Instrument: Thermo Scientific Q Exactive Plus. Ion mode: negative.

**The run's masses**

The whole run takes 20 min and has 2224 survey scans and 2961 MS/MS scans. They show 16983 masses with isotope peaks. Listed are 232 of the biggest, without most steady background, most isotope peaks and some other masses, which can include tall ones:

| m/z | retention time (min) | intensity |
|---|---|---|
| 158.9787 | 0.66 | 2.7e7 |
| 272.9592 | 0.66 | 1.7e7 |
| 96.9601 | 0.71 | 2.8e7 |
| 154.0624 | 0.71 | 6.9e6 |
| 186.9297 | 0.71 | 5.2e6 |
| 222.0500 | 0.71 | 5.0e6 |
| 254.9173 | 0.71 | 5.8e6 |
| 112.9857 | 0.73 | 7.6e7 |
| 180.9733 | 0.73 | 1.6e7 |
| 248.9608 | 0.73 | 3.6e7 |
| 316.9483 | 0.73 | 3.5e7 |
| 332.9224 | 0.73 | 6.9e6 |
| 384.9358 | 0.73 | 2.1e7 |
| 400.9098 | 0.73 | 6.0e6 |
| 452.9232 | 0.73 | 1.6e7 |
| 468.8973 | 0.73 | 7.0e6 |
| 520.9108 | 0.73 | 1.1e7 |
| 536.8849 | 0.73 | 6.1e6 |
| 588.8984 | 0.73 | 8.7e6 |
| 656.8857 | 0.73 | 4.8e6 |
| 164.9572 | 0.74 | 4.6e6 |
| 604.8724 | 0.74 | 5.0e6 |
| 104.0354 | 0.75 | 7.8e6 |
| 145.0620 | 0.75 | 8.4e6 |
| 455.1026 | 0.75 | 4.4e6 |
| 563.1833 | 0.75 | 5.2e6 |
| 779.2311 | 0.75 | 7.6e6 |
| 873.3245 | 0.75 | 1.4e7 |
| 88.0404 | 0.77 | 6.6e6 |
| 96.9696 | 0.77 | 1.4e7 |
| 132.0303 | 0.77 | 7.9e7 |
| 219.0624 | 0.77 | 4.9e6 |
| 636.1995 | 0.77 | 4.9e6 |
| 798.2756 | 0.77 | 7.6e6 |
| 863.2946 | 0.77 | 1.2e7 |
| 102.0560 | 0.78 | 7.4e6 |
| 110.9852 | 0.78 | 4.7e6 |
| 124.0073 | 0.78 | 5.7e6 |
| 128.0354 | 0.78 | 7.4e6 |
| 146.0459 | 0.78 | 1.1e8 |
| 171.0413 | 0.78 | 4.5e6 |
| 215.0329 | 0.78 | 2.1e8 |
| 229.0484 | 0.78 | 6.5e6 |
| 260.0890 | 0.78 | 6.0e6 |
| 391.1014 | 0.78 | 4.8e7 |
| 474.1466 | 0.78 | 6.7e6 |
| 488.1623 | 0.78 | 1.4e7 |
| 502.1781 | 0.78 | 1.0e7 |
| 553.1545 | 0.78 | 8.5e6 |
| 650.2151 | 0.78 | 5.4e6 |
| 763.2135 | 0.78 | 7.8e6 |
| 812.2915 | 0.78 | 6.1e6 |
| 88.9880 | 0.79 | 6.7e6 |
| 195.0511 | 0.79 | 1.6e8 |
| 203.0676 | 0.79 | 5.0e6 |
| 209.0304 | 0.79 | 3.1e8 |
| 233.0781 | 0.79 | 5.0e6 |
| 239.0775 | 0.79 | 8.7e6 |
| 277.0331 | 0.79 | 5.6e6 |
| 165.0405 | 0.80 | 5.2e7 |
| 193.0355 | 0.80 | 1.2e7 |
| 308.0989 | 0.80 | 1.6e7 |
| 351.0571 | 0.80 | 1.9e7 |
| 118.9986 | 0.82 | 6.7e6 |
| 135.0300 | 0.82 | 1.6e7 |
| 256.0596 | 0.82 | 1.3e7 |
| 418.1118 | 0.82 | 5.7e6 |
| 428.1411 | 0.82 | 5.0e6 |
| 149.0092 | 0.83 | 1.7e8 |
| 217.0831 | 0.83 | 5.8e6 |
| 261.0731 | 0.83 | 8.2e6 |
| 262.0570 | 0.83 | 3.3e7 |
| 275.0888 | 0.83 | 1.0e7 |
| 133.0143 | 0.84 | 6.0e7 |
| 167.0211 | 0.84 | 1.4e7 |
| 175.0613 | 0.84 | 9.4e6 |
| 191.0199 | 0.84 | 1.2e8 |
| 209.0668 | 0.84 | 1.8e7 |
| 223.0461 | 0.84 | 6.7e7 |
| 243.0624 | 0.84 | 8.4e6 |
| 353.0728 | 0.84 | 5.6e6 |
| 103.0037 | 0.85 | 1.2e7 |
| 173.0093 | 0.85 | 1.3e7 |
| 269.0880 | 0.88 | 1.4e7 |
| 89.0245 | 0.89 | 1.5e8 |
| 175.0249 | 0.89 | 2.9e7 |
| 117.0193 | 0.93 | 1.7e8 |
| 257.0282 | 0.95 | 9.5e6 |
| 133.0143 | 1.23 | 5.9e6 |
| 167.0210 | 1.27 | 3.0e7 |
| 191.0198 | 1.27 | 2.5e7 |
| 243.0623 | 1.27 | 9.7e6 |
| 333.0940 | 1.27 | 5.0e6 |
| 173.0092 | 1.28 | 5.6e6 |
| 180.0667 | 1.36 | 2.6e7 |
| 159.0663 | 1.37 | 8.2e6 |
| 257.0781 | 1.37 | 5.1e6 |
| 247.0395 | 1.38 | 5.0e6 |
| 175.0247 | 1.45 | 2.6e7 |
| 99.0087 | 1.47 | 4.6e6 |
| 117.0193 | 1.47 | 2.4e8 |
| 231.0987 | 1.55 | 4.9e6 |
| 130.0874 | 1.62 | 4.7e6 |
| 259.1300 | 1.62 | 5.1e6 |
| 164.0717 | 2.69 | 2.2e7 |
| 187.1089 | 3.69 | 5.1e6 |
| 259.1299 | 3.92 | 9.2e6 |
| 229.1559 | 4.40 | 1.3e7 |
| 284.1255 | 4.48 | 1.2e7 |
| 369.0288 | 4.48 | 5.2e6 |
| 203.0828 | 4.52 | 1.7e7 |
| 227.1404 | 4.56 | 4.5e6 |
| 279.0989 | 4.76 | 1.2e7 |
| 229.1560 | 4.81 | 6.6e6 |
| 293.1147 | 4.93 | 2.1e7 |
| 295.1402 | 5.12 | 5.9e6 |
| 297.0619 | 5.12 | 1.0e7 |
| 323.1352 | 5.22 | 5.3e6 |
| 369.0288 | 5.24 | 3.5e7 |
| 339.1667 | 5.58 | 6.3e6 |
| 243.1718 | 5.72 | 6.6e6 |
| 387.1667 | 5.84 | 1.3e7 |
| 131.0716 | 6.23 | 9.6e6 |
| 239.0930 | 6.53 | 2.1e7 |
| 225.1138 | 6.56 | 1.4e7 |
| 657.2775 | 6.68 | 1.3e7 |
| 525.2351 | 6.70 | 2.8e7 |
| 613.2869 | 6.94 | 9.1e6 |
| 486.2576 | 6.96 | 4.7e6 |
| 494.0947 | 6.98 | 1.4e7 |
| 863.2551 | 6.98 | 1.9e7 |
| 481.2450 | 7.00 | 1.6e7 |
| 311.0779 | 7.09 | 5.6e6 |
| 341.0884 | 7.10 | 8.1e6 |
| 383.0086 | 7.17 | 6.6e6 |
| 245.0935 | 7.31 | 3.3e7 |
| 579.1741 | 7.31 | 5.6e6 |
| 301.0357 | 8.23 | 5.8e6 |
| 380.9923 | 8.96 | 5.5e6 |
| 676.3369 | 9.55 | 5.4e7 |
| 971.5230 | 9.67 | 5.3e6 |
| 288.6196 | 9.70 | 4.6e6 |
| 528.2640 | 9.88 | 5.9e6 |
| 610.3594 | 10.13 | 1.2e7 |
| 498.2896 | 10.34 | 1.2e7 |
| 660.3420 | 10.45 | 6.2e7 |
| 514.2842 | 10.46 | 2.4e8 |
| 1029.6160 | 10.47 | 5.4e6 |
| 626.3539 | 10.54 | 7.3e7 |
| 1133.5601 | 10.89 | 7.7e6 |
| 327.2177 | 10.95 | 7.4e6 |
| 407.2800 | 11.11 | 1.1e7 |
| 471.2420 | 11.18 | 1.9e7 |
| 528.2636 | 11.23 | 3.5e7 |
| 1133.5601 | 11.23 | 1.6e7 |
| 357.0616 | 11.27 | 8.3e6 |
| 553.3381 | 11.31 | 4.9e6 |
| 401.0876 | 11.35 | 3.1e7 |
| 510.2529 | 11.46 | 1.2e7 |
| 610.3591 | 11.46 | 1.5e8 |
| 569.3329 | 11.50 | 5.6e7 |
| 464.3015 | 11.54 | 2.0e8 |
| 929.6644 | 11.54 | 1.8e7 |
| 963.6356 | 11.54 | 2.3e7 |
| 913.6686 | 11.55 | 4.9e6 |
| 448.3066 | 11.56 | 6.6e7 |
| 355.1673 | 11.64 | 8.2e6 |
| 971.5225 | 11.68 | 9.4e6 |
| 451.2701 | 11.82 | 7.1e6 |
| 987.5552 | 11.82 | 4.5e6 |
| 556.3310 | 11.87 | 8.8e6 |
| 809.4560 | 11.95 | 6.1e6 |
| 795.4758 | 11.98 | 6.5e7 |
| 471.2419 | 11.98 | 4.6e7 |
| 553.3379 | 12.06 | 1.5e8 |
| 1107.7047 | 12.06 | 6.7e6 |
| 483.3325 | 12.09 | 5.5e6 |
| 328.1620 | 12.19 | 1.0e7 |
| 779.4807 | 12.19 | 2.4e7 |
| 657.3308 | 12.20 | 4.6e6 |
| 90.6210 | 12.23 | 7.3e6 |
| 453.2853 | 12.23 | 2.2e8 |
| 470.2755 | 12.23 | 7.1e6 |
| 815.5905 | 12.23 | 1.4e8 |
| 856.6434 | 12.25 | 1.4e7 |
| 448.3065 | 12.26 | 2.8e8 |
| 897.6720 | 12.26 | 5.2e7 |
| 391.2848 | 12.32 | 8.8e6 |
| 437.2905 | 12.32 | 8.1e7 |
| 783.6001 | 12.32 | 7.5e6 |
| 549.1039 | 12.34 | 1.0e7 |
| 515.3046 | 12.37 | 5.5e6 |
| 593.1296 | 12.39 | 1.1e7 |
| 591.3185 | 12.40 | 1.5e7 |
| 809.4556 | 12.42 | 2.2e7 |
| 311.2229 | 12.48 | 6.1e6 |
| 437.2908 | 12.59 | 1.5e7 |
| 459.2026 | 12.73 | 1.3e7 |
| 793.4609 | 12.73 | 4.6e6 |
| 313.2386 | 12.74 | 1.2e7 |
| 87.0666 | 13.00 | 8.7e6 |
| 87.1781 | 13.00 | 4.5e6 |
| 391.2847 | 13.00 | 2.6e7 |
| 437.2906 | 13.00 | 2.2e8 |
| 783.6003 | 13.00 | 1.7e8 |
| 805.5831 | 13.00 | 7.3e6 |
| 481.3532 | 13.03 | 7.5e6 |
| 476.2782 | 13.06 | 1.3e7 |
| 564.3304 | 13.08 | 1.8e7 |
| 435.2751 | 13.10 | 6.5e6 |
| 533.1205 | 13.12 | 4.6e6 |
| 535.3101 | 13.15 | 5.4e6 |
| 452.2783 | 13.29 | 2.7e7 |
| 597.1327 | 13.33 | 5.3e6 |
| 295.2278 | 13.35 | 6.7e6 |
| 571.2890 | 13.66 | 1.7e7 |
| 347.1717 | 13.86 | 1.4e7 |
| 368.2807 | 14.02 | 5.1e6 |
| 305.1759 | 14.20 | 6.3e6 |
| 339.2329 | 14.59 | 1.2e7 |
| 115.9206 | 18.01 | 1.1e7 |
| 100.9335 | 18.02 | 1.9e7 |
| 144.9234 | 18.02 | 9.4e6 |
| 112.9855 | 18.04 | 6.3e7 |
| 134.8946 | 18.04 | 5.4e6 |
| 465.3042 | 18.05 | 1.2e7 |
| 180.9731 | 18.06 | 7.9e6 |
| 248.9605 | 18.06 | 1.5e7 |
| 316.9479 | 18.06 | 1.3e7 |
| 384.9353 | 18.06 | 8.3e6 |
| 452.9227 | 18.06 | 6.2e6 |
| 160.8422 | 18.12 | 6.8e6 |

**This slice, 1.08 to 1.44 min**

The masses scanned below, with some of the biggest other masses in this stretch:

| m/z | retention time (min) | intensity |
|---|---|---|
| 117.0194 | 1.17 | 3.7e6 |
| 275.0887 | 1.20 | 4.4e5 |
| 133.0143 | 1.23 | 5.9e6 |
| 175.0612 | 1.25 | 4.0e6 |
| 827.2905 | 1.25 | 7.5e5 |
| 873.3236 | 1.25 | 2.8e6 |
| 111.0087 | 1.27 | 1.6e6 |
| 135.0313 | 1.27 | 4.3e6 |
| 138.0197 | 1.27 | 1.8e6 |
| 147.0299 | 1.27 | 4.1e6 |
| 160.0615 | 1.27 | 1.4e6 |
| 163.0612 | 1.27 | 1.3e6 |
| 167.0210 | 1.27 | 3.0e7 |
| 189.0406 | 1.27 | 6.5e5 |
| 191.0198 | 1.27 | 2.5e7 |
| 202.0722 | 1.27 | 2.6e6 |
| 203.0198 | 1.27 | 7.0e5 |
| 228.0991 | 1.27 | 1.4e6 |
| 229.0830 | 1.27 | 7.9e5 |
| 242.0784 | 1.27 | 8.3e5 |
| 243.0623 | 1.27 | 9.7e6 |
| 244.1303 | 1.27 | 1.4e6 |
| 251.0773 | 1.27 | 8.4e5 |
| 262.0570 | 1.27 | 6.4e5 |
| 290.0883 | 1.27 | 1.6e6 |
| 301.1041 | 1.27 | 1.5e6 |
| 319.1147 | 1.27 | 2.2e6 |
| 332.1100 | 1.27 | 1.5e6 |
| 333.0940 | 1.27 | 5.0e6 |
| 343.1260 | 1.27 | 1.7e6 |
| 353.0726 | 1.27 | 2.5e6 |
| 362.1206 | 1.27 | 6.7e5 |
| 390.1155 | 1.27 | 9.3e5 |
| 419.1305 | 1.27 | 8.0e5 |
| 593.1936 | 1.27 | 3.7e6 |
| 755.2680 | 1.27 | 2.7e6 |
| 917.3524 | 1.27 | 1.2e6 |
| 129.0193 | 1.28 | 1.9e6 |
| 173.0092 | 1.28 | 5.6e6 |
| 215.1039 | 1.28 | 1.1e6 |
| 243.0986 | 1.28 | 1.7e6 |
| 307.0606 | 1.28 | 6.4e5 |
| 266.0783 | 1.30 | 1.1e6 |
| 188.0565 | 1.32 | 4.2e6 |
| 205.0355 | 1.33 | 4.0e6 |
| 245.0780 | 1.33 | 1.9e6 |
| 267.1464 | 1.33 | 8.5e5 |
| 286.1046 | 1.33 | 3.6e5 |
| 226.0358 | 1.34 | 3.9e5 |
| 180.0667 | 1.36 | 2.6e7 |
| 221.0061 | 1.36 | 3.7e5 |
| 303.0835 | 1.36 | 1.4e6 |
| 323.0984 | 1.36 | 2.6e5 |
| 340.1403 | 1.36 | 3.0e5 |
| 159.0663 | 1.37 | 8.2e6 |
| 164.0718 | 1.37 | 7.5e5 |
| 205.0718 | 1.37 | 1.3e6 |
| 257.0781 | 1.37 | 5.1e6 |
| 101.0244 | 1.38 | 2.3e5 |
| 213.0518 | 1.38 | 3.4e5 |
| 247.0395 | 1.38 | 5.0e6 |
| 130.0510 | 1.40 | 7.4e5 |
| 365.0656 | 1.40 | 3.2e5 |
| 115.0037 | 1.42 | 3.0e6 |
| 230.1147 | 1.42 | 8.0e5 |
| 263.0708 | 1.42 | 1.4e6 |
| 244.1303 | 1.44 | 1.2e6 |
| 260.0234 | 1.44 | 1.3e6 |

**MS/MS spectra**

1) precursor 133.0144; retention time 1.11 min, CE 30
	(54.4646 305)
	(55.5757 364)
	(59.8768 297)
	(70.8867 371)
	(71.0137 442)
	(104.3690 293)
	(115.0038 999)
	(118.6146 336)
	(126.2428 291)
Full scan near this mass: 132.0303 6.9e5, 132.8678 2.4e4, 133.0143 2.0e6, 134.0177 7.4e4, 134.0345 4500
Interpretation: [M-H]- of C4H6O5; a weak lead is Malic acid, O=C(O)CC(O)C(=O)O or something close to it. Some main peaks are unassigned, so the spectrum may be mixed.

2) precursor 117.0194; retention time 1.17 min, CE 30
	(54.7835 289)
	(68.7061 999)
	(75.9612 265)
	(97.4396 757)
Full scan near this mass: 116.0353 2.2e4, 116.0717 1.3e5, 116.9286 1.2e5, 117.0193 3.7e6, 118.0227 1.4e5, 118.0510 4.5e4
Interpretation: The ion is C4H5O4-. A better scan would help confirm this. Some main peaks are unassigned, so the spectrum may be mixed.

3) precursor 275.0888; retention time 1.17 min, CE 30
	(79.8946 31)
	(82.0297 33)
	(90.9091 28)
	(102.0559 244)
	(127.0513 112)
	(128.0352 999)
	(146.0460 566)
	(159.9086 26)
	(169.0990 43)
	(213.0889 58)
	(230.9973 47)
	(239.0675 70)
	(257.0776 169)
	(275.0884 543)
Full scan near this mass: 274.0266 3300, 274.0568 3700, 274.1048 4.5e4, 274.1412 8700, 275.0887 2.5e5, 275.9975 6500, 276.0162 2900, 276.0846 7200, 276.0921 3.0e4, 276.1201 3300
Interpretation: The ion is C10H15N2O7-. Estimated probability 1.00. Class: Carboxylic acids and derivatives.
Fragment ions:
m/z 102.0559 C4H8NO2- (loss of C6H7NO5)
m/z 127.0513 C5H7N2O2- (loss of C5H8O5)
m/z 128.0352 C5H6NO3- (loss of C5H9NO4)
m/z 146.0460 C5H8NO4- (loss of C5H7NO3)
m/z 169.0990 C8H13N2O2- (loss of C2H2O5)
m/z 213.0889 C9H13N2O4- (loss of CH2O3)
m/z 239.0675 C10H11N2O5- (loss of 2 H2O)
m/z 257.0776 C10H13N2O6- (loss of H2O)
m/z 275.0884 C10H15N2O7- precursor

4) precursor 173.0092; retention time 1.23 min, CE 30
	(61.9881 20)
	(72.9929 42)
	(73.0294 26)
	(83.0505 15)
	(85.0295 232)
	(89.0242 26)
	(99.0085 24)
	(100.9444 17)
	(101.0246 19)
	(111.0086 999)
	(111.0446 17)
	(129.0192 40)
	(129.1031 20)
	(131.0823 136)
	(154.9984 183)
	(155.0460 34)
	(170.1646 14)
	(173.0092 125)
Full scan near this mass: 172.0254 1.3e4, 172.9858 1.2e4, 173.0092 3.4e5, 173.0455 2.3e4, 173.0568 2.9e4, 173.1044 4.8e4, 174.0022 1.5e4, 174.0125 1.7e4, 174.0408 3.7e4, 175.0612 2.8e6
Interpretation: The ion is C6H5O6-. Estimated probability 1.00.
Fragment ions:
m/z 72.9929 C2HO3- (loss of C4H4O3)
m/z 85.0295 C4H5O2- (loss of C2O4)
m/z 111.0086 C5H3O3- (loss of CH2O3)
m/z 129.0192 C5H5O4- (loss of CO2)
m/z 173.0092 C6H5O6- precursor

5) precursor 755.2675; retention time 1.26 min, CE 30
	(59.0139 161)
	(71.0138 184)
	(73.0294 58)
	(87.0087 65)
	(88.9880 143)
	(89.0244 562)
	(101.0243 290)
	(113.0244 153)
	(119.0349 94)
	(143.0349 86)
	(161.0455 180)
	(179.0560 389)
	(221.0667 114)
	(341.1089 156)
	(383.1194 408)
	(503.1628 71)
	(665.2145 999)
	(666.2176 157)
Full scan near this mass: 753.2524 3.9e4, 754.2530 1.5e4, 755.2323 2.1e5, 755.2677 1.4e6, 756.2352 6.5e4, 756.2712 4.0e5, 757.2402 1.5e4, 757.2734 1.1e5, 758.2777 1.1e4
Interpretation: Fragments with one fitting formula: 161.0455 C6H9O5-, 143.0349 C6H7O4-, 119.0349 C4H7O4-, 113.0244 C5H5O3-, 101.0243 C4H5O3-, 89.0244 C3H5O3-, 87.0087 C3H3O3-, 73.0294 C3H5O2-, 71.0138 C3H3O2-, 59.0139 C2H3O2-. Possible markers: 161.0455 (hexose fragment), 113.0244 (hexuronic acid or hexose fragment), 89.0244 (lactate). Formula candidates: C35H48O16P-, score 0.36. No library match.

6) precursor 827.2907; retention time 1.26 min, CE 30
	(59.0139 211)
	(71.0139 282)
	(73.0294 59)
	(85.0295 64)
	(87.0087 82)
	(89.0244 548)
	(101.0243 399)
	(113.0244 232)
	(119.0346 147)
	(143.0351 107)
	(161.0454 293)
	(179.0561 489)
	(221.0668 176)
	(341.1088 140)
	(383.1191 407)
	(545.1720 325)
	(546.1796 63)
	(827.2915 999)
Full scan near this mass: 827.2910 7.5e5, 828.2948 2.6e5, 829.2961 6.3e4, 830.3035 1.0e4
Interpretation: Fragments with one fitting formula: 143.0351 C6H7O4-, 113.0244 C5H5O3-, 101.0243 C4H5O3-, 89.0244 C3H5O3-, 87.0087 C3H3O3-, 85.0295 C4H5O2-, 73.0294 C3H5O2-, 71.0139 C3H3O2-, 59.0139 C2H3O2-. Possible markers: 113.0244 (hexuronic acid or hexose fragment), 89.0244 (lactate). No confident formula. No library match.

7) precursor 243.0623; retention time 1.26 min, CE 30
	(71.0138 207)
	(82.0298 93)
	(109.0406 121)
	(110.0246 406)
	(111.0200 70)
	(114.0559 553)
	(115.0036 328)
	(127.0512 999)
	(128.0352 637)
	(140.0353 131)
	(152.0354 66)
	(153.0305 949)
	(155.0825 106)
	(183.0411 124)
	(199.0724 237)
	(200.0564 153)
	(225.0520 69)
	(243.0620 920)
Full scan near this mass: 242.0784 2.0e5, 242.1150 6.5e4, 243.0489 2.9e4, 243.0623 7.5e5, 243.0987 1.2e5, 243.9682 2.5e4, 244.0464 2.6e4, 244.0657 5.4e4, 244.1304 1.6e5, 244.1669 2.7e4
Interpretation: The ion is C9H11N2O6-. Estimated probability 1.00.
Fragment ions:
m/z 71.0138 C3H3O2- (loss of C6H8N2O4)
m/z 82.0298 C4H4NO- (loss of C5H7NO5)
m/z 109.0406 C5H5N2O- (loss of C4H6O5)
m/z 110.0246 C5H4NO2- (loss of C4H7NO4)
m/z 111.0200 C4H3N2O2- (loss of C5H8O4)
m/z 114.0559 C5H8NO2- (loss of C4H3NO4)
m/z 115.0036 C4H3O4- (loss of C5H8N2O2)
m/z 127.0512 C5H7N2O2- (loss of C4H4O4)
m/z 128.0352 C5H6NO3- (loss of C4H5NO3)
m/z 140.0353 C6H6NO3- (loss of C3H5NO3)
m/z 152.0354 C7H6NO3- (loss of C2H5NO3)
m/z 153.0305 C6H5N2O3- (loss of C3H6O3)
m/z 155.0825 C7H11N2O2- (loss of C2O4)
m/z 183.0411 C7H7N2O4- (loss of C2H4O2)
m/z 199.0724 C8H11N2O4- (loss of CO2)
m/z 200.0564 C8H10NO5- (loss of HNCO)
m/z 225.0520 C9H9N2O5- (loss of H2O)
m/z 243.0620 C9H11N2O6- precursor

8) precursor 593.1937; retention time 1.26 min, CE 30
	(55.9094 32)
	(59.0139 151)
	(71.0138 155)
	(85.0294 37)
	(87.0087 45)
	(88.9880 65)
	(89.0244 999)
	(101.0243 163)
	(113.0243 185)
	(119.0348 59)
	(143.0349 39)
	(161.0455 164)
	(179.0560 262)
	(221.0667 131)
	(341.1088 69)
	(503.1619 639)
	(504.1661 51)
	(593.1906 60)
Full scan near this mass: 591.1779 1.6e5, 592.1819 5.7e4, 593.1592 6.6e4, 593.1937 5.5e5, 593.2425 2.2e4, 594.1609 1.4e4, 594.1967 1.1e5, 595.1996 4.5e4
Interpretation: The ion is C21H37O19-. Estimated probability 0.99.
Fragment ions:
m/z 59.0139 C2H3O2-
m/z 71.0138 C3H3O2-
m/z 87.0087 C3H3O3-
m/z 88.9880 C2HO4-
m/z 89.0244 C3H5O3-
m/z 101.0243 C4H5O3-
m/z 113.0243 C5H5O3-
m/z 119.0348 C4H7O4-
m/z 161.0455 C6H9O5-
m/z 179.0560 C6H11O6-
m/z 221.0667 C8H13O7-
m/z 341.1088 C12H21O11-
m/z 503.1619 C18H31O16- (loss of C3H6O3)
m/z 593.1906 C21H37O19- precursor

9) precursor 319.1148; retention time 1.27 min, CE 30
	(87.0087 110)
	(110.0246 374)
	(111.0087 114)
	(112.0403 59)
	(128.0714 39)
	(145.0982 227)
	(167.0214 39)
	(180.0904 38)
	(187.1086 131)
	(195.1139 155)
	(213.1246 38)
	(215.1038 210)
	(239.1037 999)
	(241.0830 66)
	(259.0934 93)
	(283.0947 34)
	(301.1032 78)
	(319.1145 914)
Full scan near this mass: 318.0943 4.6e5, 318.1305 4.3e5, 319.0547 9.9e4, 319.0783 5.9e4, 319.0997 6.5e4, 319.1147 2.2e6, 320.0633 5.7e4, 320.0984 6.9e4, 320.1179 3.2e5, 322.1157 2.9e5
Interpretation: The ion is C12H19N2O8-. Estimated probability 1.00. Class: Carboxylic acids and derivatives.
Fragment ions:
m/z 87.0087 C3H3O3-
m/z 110.0246 C5H4NO2-
m/z 111.0087 C5H3O3-
m/z 112.0403 C5H6NO2-
m/z 145.0982 C6H13N2O2- (loss of C6H6O6)
m/z 187.1086 C8H15N2O3- (loss of C4H4O5)
m/z 195.1139 C10H15N2O2- (loss of C2H4O6)
m/z 215.1038 C9H15N2O4- (loss of C3H4O4)
m/z 239.1037 C11H15N2O4- (loss of CH4O4)
m/z 241.0830 C10H13N2O5- (loss of C2H6O3)
m/z 259.0934 C10H15N2O6- (loss of C2H4O2)
m/z 301.1032 C12H17N2O7- (loss of H2O)
m/z 319.1145 C12H19N2O8- precursor

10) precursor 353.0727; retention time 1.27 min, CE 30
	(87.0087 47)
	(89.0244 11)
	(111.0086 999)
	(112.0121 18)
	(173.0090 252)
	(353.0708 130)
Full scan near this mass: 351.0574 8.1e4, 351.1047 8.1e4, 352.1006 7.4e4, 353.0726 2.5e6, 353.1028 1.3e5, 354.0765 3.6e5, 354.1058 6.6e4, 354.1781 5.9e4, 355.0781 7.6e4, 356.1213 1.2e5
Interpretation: Ion C12H17O12-, likely [M-H]- of C12H18O12; structure open. Estimated probability 1.00.
Fragment ions:
m/z 87.0087 C3H3O3-
m/z 111.0086 C5H3O3-
m/z 173.0090 C6H5O6- (loss of C6H12O6)
m/z 353.0708 C12H17O12- precursor

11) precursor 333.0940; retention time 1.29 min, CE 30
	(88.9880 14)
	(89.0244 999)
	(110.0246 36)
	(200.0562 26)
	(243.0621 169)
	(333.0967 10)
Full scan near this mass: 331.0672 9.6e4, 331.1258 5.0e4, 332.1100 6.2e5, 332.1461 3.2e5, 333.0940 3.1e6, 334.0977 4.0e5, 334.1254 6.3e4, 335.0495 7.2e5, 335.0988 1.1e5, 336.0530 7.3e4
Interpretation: Best ion formula, uncertain: C12H17N2O9-. Estimated probability 0.60.
Fragment ions:
m/z 89.0244 C3H5O3-
m/z 243.0621 C9H11N2O6- (loss of C3H6O3)
m/z 333.0967 C12H17N2O9- precursor

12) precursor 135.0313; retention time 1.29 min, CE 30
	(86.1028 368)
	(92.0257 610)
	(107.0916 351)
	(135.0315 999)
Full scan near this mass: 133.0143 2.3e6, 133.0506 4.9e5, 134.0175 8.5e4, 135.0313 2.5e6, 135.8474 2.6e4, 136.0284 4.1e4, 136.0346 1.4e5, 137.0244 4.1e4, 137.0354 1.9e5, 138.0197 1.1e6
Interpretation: The ion is C5H3N4O-.

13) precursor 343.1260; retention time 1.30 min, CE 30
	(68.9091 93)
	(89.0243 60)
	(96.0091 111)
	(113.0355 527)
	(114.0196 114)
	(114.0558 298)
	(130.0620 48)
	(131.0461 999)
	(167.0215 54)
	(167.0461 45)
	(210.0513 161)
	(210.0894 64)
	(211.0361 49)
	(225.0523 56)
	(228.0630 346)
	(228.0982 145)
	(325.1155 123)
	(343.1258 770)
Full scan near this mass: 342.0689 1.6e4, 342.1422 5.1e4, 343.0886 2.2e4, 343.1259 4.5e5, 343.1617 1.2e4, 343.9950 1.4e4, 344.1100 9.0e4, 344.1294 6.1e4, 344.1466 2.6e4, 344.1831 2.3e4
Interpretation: Best ion formula, uncertain: C13H19N4O7-. Estimated probability 0.86.
Fragment ions:
m/z 89.0243 C3H5O3-
m/z 96.0091 C4H2NO2-
m/z 113.0355 C4H5N2O2-
m/z 114.0196 C4H4NO3-
m/z 114.0558 C5H8NO2-
m/z 130.0620 C4H8N3O2-
m/z 131.0461 C4H7N2O3-
m/z 167.0215 C5H3N4O3- (loss of C8H16O4)
m/z 167.0461 C7H7N2O3- (loss of C6H12N2O4)
m/z 210.0513 C8H8N3O4- (loss of C5H11NO3)
m/z 211.0361 C8H7N2O5- (loss of C5H12N2O2)
m/z 225.0523 C9H9N2O5- (loss of C4H10N2O2)
m/z 228.0630 C8H10N3O5- (loss of C5H9NO2)
m/z 228.0982 C9H14N3O4- (loss of C4H5NO3)
m/z 325.1155 C13H17N4O6- (loss of H2O)
m/z 343.1258 C13H19N4O7- precursor

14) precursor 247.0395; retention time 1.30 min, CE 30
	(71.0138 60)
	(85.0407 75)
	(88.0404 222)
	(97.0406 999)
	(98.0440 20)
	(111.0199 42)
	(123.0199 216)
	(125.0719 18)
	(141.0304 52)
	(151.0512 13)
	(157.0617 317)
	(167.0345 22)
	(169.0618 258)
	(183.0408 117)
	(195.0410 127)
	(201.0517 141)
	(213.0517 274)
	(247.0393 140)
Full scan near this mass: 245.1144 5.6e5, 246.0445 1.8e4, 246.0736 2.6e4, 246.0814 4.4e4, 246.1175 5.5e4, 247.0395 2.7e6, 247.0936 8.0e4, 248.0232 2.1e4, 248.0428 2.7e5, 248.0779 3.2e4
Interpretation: Ion C8H11N2O5S-, likely [M-H]- of C8H12N2O5S; structure open. Estimated probability 0.99.
Fragment ions:
m/z 71.0138 C3H3O2- (loss of C5H8N2O3S)
m/z 85.0407 C3H5N2O- (loss of C5H6O4S)
m/z 88.0404 C3H6NO2- (loss of C5H5NO3S)
m/z 97.0406 C4H5N2O- (loss of C4H6O4S)
m/z 111.0199 C4H3N2O2- (loss of C4H8O3S)
m/z 123.0199 C5H3N2O2- (loss of C3H8O3S)
m/z 141.0304 C5H5N2O3- (loss of C3H6O2S)
m/z 157.0617 C6H9N2O3- (loss of C2H2O2S)
m/z 169.0618 C7H9N2O3- (loss of CH2O2S)
m/z 183.0408 C7H7N2O4- (loss of CH4OS)
m/z 195.0410 C8H7N2O4-
m/z 201.0517 C7H9N2O5- (loss of CH2S)
m/z 213.0517 C8H9N2O5- (loss of H2S)
m/z 247.0393 C8H11N2O5S- precursor
Chance of each structure for C8H12N2O5S [M-H]-:
2-(1,3-thiazolidine-4-carbonylamino)butanedioic acid, O=C(O)CC(NC(=O)C1CSCN1)C(=O)O (0.40)
O=C(O)CCNC(=O)C1CSC(C(=O)O)N1 (in silico) (0.07)
something else (0.53)

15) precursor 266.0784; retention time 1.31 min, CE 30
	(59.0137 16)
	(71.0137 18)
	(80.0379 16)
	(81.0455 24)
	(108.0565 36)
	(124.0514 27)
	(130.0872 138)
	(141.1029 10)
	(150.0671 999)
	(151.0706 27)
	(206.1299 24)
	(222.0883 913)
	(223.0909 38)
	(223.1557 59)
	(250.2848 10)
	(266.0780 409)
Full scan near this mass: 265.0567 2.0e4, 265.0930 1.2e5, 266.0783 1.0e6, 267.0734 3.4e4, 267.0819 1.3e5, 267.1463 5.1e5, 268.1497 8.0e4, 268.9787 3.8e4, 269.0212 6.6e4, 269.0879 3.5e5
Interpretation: Ion C11H12N3O5-, likely [M-H]- of C11H13N3O5; structure open. Estimated probability 0.91. Class: Carboxylic acids and derivatives.
Fragment ions:
m/z 150.0671 C7H8N3O- (loss of C4H4O4)
m/z 222.0883 C10H12N3O3- (loss of CO2)
m/z 266.0780 C11H12N3O5- precursor

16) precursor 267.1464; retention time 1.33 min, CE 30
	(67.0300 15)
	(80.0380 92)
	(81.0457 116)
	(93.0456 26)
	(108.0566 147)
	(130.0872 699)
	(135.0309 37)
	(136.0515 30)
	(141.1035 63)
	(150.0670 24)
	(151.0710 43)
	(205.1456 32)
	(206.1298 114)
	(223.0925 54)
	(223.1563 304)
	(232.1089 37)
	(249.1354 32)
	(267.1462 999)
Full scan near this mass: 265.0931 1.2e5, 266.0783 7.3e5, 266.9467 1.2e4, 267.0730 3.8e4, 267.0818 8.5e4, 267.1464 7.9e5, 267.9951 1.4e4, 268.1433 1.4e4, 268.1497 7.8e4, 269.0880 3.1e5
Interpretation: Ion C12H19N4O3-, likely [M-H]- of C12H20N4O3; structure open. Estimated probability 0.98. Class: Carboxylic acids and derivatives.
Fragment ions:
m/z 80.0380 C4H4N2-•
m/z 81.0457 C4H5N2- (loss of C8H14N2O3)
m/z 108.0566 C5H6N3- (loss of C7H13NO3)
m/z 130.0872 C6H12NO2- (loss of C6H7N3O)
m/z 135.0309 C5H3N4O- (loss of C7H16O2)
m/z 136.0515 C6H6N3O- (loss of C6H13NO2)
m/z 141.1035 C7H13N2O- (loss of C5H6N2O2)
m/z 205.1456 C11H17N4- (loss of CH2O3)
m/z 206.1298 C11H16N3O- (loss of CH3NO2)
m/z 223.1563 C11H19N4O- (loss of CO2)
m/z 232.1089 C12H14N3O2- (loss of H2O + NH3)
m/z 249.1354 C12H17N4O2- (loss of H2O)
m/z 267.1462 C12H19N4O3- precursor
Chance of each structure for C12H20N4O3 [M-H]-:
Histidinyl-Leucine, CC(C)CC(NC(=O)C(N)Cc1c[nH]cn1)C(=O)O (0.11)
Histidinyl-Isoleucine, CCC(C)C(NC(=O)C(N)Cc1c[nH]cn1)C(=O)O (0.08)
something else (0.81)

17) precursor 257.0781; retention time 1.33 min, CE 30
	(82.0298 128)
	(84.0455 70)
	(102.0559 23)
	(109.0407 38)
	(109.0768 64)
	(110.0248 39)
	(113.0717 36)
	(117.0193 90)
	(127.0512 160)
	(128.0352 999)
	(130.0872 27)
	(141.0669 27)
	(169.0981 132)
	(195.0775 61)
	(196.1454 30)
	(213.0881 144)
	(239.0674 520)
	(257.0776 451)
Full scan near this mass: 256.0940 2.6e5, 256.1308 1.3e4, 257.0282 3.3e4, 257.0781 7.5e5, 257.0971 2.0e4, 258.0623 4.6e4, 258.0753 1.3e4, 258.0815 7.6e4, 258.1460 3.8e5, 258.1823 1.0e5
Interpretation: The ion is C10H13N2O6-. Estimated probability 1.00. Class: Carboxylic acids and derivatives.
Fragment ions:
m/z 82.0298 C4H4NO- (loss of C6H9NO5)
m/z 84.0455 C4H6NO- (loss of C6H7NO5)
m/z 109.0768 C6H9N2- (loss of C4H4O6)
m/z 117.0193 C4H5O4- (loss of C6H8N2O2)
m/z 127.0512 C5H7N2O2- (loss of C5H6O4)
m/z 128.0352 C5H6NO3- (loss of C5H7NO3)
m/z 169.0981 C8H13N2O2- (loss of C2O4)
m/z 195.0775 C9H11N2O3- (loss of CH2O3)
m/z 213.0881 C9H13N2O4- (loss of CO2)
m/z 239.0674 C10H11N2O5- (loss of H2O)
m/z 257.0776 C10H13N2O6- precursor

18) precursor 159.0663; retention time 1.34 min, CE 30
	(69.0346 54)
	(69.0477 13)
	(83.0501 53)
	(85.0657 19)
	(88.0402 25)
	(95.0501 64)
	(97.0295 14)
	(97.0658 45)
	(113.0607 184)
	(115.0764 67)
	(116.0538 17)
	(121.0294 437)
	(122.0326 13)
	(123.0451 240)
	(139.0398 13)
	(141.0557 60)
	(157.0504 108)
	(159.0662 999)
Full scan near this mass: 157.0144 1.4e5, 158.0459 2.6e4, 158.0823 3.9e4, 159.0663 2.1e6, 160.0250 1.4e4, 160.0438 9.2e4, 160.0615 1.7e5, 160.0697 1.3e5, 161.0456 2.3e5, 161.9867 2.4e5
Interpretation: The ion is C7H11O4-. Estimated probability 1.00.
Fragment ions:
m/z 69.0346 C4H5O- (loss of C3H6O3)
m/z 83.0501 C5H7O- (loss of C2H4O3)
m/z 85.0657 C5H9O- (loss of C2H2O3)
m/z 95.0501 C6H7O- (loss of CH2O2 + H2O)
m/z 97.0658 C6H9O- (loss of CH2O3)
m/z 113.0607 C6H9O2- (loss of CH2O2)
m/z 115.0764 C6H11O2- (loss of CO2)
m/z 123.0451 C7H7O2- (loss of 2 H2O)
m/z 141.0557 C7H9O3- (loss of H2O)
m/z 159.0662 C7H11O4- precursor

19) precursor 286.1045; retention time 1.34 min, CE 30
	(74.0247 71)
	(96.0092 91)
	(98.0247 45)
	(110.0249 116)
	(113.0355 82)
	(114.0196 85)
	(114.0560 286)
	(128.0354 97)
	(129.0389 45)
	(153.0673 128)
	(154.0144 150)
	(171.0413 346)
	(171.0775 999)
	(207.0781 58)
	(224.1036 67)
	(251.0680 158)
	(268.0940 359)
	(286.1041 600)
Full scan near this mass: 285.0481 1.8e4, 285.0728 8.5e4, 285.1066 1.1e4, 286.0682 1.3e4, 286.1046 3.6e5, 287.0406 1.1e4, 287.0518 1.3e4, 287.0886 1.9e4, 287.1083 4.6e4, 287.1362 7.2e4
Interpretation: The ion is C11H16N3O6-. Estimated probability 1.00.
Fragment ions:
m/z 74.0247 C2H4NO2-
m/z 96.0092 C4H2NO2- (loss of C7H14N2O4)
m/z 98.0247 C4H4NO2- (loss of C7H12N2O4)
m/z 110.0249 C5H4NO2- (loss of C6H12N2O4)
m/z 113.0355 C4H5N2O2- (loss of C7H11NO4)
m/z 114.0196 C4H4NO3- (loss of C7H12N2O3)
m/z 114.0560 C5H8NO2- (loss of C6H8N2O4)
m/z 128.0354 C5H6NO3- (loss of C6H10N2O3)
m/z 153.0673 C7H9N2O2- (loss of C4H7NO4)
m/z 154.0144 C6H4NO4- (loss of C5H12N2O2)
m/z 171.0413 C6H7N2O4- (loss of C5H9NO2)
m/z 171.0775 C7H11N2O3- (loss of C4H5NO3)
m/z 207.0781 C10H11N2O3- (loss of CH5NO3)
m/z 224.1036 C10H14N3O3- (loss of CH2O3)
m/z 251.0680 C11H11N2O5- (loss of H2O + NH3)
m/z 268.0940 C11H14N3O5- (loss of H2O)
m/z 286.1041 C11H16N3O6- precursor

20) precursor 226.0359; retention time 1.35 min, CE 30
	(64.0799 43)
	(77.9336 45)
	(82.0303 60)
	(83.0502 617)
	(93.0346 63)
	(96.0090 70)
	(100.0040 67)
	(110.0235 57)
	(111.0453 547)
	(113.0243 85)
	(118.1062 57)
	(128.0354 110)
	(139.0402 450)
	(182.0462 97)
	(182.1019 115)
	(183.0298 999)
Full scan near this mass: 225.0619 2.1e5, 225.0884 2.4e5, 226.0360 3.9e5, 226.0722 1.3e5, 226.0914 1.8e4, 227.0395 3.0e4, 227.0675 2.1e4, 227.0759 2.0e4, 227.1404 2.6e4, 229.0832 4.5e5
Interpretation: The ion is C9H8NO6-. Estimated probability 0.95.
Fragment ions:
m/z 82.0303 C4H4NO- (loss of C5H4O5)
m/z 93.0346 C6H5O- (loss of C3H3NO5)
m/z 96.0090 C4H2NO2- (loss of C5H6O4)
m/z 100.0040 C3H2NO3- (loss of C6H6O3)
m/z 111.0453 C6H7O2- (loss of C3HNO4)
m/z 113.0243 C5H5O3- (loss of C4H3NO3)
m/z 128.0354 C5H6NO3- (loss of C4H2O3)
m/z 139.0402 C7H7O3- (loss of C2HNO3)
m/z 182.0462 C8H8NO4- (loss of CO2)
m/z 183.0298 C8H7O5- (loss of HNCO)

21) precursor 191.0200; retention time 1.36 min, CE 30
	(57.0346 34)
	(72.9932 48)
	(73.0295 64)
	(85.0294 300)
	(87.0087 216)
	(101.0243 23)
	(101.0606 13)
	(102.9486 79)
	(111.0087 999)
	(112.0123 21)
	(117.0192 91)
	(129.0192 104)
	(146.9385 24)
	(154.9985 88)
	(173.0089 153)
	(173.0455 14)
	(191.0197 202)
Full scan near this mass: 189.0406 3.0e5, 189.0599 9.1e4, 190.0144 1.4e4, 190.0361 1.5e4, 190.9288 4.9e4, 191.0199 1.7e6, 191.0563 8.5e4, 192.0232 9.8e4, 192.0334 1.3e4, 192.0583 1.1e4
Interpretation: Citric acid, C6H8O7, [M-H]-, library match (level 2). SMILES O=C(O)C(O)(CC(=O)O)CC(=O)O Could also be Isocitric acid (O=C(O)CC(C(=O)O)C(O)C(=O)O). (Organic acids and derivatives > Carboxylic acids and derivatives).
Fragment ions:
m/z 57.0346 C3H5O- (loss of C3H2O6)
m/z 85.0294 C4H5O2- (loss of C2H2O5)
m/z 87.0087 C3H3O3- (loss of C3H4O4)
m/z 111.0087 C5H3O3- (loss of CH4O4)
m/z 129.0192 C5H5O4- (loss of CH2O3)
m/z 173.0089 C6H5O6- (loss of H2O)
m/z 191.0197 C6H7O7- precursor

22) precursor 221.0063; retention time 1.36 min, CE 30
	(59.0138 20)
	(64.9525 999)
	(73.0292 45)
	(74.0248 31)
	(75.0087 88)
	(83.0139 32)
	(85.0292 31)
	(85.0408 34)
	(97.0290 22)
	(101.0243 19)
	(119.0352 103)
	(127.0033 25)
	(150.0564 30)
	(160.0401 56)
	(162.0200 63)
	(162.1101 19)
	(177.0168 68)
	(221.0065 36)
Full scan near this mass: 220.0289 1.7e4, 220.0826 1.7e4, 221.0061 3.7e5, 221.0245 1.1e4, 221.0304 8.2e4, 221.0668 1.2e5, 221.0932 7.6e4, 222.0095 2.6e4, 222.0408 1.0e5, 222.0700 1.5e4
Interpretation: Reads as inorganic or metal-containing ion. Estimated probability 0.80.

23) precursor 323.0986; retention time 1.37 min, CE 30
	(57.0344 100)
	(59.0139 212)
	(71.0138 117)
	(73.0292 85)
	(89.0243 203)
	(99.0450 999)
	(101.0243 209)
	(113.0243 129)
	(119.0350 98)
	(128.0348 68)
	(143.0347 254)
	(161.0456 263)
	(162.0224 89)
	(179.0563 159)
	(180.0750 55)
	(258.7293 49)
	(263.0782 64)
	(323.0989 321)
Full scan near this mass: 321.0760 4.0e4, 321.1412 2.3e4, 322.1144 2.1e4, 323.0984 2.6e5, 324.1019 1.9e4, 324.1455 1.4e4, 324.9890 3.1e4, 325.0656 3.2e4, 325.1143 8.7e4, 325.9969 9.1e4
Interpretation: The ion is C12H19O10-. Estimated probability 1.00. Class: Fatty Acyls.
Fragment ions:
m/z 57.0344 C3H5O-
m/z 59.0139 C2H3O2-
m/z 71.0138 C3H3O2-
m/z 73.0292 C3H5O2-
m/z 89.0243 C3H5O3-
m/z 99.0450 C5H7O2-
m/z 101.0243 C4H5O3-
m/z 113.0243 C5H5O3-
m/z 119.0350 C4H7O4-
m/z 143.0347 C6H7O4- (loss of C6H12O6)
m/z 161.0456 C6H9O5- (loss of C6H10O5)
m/z 179.0563 C6H11O6- (loss of C6H8O4)
m/z 323.0989 C12H19O10- precursor

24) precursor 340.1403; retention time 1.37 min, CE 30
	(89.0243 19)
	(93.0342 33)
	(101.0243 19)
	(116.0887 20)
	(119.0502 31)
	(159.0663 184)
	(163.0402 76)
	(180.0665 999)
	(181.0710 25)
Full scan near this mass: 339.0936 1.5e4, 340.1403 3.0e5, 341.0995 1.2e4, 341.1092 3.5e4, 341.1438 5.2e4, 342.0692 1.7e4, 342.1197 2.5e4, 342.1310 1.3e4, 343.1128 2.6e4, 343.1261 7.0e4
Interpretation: The ion is C16H22NO7-. Estimated probability 0.99. Class: Carboxylic acids and derivatives.
Fragment ions:
m/z 159.0663 C7H11O4- (loss of C9H11NO3)
m/z 163.0402 C9H7O3- (loss of C7H15NO4)
m/z 180.0665 C9H10NO3- (loss of C7H12O4)

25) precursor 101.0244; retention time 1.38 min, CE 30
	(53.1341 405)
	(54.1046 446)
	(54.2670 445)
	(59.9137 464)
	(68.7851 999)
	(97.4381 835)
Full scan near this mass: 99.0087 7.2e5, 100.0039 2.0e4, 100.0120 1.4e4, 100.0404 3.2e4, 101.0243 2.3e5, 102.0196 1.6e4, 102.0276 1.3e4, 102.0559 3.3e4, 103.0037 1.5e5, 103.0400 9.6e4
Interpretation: Best ion formula, uncertain: C4H5O3-. A better scan would help confirm this. Some main peaks are unassigned, so the spectrum may be mixed.

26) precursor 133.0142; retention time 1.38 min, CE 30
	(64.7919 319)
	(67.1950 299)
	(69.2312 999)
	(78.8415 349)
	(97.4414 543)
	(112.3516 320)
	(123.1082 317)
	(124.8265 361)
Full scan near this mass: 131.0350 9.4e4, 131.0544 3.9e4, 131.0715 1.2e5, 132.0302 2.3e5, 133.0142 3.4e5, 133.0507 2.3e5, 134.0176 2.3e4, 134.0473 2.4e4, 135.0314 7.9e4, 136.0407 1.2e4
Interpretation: The ion is C4H5O5-. A better scan would help confirm this. Some main peaks are unassigned, so the spectrum may be mixed.

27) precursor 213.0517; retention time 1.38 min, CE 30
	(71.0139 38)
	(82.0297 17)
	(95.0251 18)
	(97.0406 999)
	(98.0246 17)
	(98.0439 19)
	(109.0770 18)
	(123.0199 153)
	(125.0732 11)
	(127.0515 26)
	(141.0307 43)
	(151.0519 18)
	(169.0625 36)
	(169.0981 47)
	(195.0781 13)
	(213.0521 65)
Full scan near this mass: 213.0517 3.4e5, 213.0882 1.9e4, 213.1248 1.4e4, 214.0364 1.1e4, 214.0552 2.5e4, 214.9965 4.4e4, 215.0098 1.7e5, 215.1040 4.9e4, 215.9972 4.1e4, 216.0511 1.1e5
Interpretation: Elutes with scan 14, which has this ion among its fragments, so it may be a piece formed before the scan. Without that clue: Best ion formula, uncertain: C8H9N2O5-. Estimated probability 0.74.
Fragment ions:
m/z 97.0406 C4H5N2O- (loss of C4H4O4)
m/z 123.0199 C5H3N2O2- (loss of C3H6O3)
m/z 141.0307 C5H5N2O3- (loss of C3H4O2)
m/z 213.0521 C8H9N2O5- precursor

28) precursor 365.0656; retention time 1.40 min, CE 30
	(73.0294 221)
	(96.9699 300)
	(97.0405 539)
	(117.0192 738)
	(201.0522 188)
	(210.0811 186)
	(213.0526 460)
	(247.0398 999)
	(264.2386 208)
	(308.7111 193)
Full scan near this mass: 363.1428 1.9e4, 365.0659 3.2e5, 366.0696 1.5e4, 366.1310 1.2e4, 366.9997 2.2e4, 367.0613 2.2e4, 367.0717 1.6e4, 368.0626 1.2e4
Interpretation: Fragments with one fitting formula: 97.0405 C4H5N2O-, 73.0294 C3H5O2-. No confident formula. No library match.

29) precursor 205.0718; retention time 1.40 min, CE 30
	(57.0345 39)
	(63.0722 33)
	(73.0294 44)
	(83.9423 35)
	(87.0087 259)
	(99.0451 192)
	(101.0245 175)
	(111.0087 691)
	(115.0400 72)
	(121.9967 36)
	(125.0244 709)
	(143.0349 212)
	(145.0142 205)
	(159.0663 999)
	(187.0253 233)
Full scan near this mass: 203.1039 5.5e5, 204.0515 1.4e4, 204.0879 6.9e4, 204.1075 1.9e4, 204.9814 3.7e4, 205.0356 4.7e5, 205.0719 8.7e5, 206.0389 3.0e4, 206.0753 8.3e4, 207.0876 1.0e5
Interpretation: The ion is C8H13O6-. Estimated probability 1.00.
Fragment ions:
m/z 73.0294 C3H5O2- (loss of C5H8O4)
m/z 87.0087 C3H3O3- (loss of C5H10O3)
m/z 99.0451 C5H7O2- (loss of C3H6O4)
m/z 101.0245 C4H5O3- (loss of C4H8O3)
m/z 111.0087 C5H3O3-
m/z 115.0400 C5H7O3- (loss of C3H6O3)
m/z 125.0244 C6H5O3-
m/z 143.0349 C6H7O4- (loss of C2H6O2)
m/z 145.0142 C5H5O5- (loss of C3H8O)
m/z 159.0663 C7H11O4- (loss of CH2O2)

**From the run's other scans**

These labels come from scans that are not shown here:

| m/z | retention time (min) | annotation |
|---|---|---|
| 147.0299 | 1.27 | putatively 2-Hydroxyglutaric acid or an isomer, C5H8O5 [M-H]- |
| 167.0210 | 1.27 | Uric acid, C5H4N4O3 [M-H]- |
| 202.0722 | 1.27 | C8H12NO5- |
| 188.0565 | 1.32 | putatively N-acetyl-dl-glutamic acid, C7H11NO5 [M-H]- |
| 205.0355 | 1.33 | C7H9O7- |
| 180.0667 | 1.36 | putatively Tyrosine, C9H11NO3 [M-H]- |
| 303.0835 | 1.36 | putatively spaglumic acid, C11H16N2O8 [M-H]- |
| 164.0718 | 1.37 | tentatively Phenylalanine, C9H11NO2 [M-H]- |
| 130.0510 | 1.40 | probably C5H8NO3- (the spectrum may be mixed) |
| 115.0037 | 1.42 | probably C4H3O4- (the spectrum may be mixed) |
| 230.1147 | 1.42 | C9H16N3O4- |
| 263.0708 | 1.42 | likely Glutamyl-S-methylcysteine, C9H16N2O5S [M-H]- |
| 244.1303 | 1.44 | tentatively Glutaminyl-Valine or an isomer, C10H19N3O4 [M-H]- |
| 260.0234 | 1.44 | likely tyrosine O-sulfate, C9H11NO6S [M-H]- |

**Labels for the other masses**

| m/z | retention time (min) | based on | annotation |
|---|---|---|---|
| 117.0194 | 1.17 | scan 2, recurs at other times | probably C4H5O4- (the spectrum may be mixed) (perhaps background, or a peak's tail) |
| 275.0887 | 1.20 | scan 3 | C10H15N2O7- |
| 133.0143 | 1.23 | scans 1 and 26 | tentatively Malic acid or an isomer, C4H6O5 [M-H]- (the spectrum may be mixed) |
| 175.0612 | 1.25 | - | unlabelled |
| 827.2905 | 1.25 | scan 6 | unlabelled |
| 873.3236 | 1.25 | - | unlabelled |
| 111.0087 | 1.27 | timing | probably an in-source fragment of the molecule that gives 191.0198 (putatively Citric acid or an isomer) |
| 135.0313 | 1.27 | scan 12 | probably C5H3N4O- |
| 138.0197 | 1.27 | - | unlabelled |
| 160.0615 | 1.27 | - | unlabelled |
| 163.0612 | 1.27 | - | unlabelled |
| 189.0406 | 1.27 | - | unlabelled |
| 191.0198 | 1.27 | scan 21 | putatively Citric acid or an isomer, C6H8O7 [M-H]- |
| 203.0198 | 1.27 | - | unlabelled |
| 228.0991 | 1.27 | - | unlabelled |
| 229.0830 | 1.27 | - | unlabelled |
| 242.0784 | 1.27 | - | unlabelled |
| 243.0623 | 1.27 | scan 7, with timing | C9H11N2O6-, probably an in-source fragment of the molecule that gives 333.0940 (tentatively C12H17N2O9-) |
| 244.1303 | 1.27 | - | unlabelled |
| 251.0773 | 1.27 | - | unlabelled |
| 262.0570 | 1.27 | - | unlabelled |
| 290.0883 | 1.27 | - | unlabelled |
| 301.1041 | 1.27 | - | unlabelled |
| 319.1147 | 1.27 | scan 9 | C12H19N2O8- |
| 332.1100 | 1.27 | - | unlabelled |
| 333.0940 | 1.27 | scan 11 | tentatively C12H17N2O9- |
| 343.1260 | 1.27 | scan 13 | tentatively C13H19N4O7- |
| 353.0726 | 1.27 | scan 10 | probably C12H18O12 [M-H]- |
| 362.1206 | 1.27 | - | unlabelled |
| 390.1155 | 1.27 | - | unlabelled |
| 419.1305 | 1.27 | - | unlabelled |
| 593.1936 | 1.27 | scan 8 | C21H37O19- |
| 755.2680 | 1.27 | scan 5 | unlabelled |
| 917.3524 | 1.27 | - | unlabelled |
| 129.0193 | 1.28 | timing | probably an in-source fragment of the molecule that gives 191.0198 (putatively Citric acid or an isomer) |
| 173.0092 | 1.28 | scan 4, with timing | probably [M-H-H2O]- of the molecule that gives 191.0198 (putatively Citric acid or an isomer) |
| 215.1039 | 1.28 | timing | probably an in-source fragment of the molecule that gives 319.1147 (C12H19N2O8-) |
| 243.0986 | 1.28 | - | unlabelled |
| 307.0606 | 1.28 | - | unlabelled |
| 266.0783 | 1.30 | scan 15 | probably C11H13N3O5 [M-H]- |
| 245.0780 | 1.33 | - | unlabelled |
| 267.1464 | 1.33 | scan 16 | probably C12H20N4O3 [M-H]- |
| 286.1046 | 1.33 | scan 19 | C11H16N3O6- |
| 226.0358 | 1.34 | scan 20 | C9H8NO6- |
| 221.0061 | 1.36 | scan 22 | probably an inorganic or metal-containing ion |
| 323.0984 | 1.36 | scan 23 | C12H19O10- |
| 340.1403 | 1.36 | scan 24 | C16H22NO7- |
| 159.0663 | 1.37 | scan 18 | C7H11O4- |
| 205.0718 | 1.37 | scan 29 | C8H13O6- |
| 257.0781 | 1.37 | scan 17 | C10H13N2O6- |
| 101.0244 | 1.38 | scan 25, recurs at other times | tentatively C4H5O3- (the spectrum may be mixed) (perhaps background, or a peak's tail) |
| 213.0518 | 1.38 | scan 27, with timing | C8H9N2O5-, probably an in-source fragment of the molecule that gives 247.0395 (C8H12N2O5S) |
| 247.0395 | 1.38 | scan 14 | probably C8H12N2O5S [M-H]- |
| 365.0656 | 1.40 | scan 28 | unlabelled |

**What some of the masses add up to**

- At 1.27 min, 4 masses probably come from one molecule, putatively Citric acid or an isomer (C6H8O7): 191.0198 [M-H]-, 173.0092 [M-H-H2O]-, 111.0087 fragment and 129.0193 fragment.
- At 1.38 min, 2 masses probably come from one molecule, C8H12N2O5S: 247.0395 [M-H]- and 213.0518 fragment.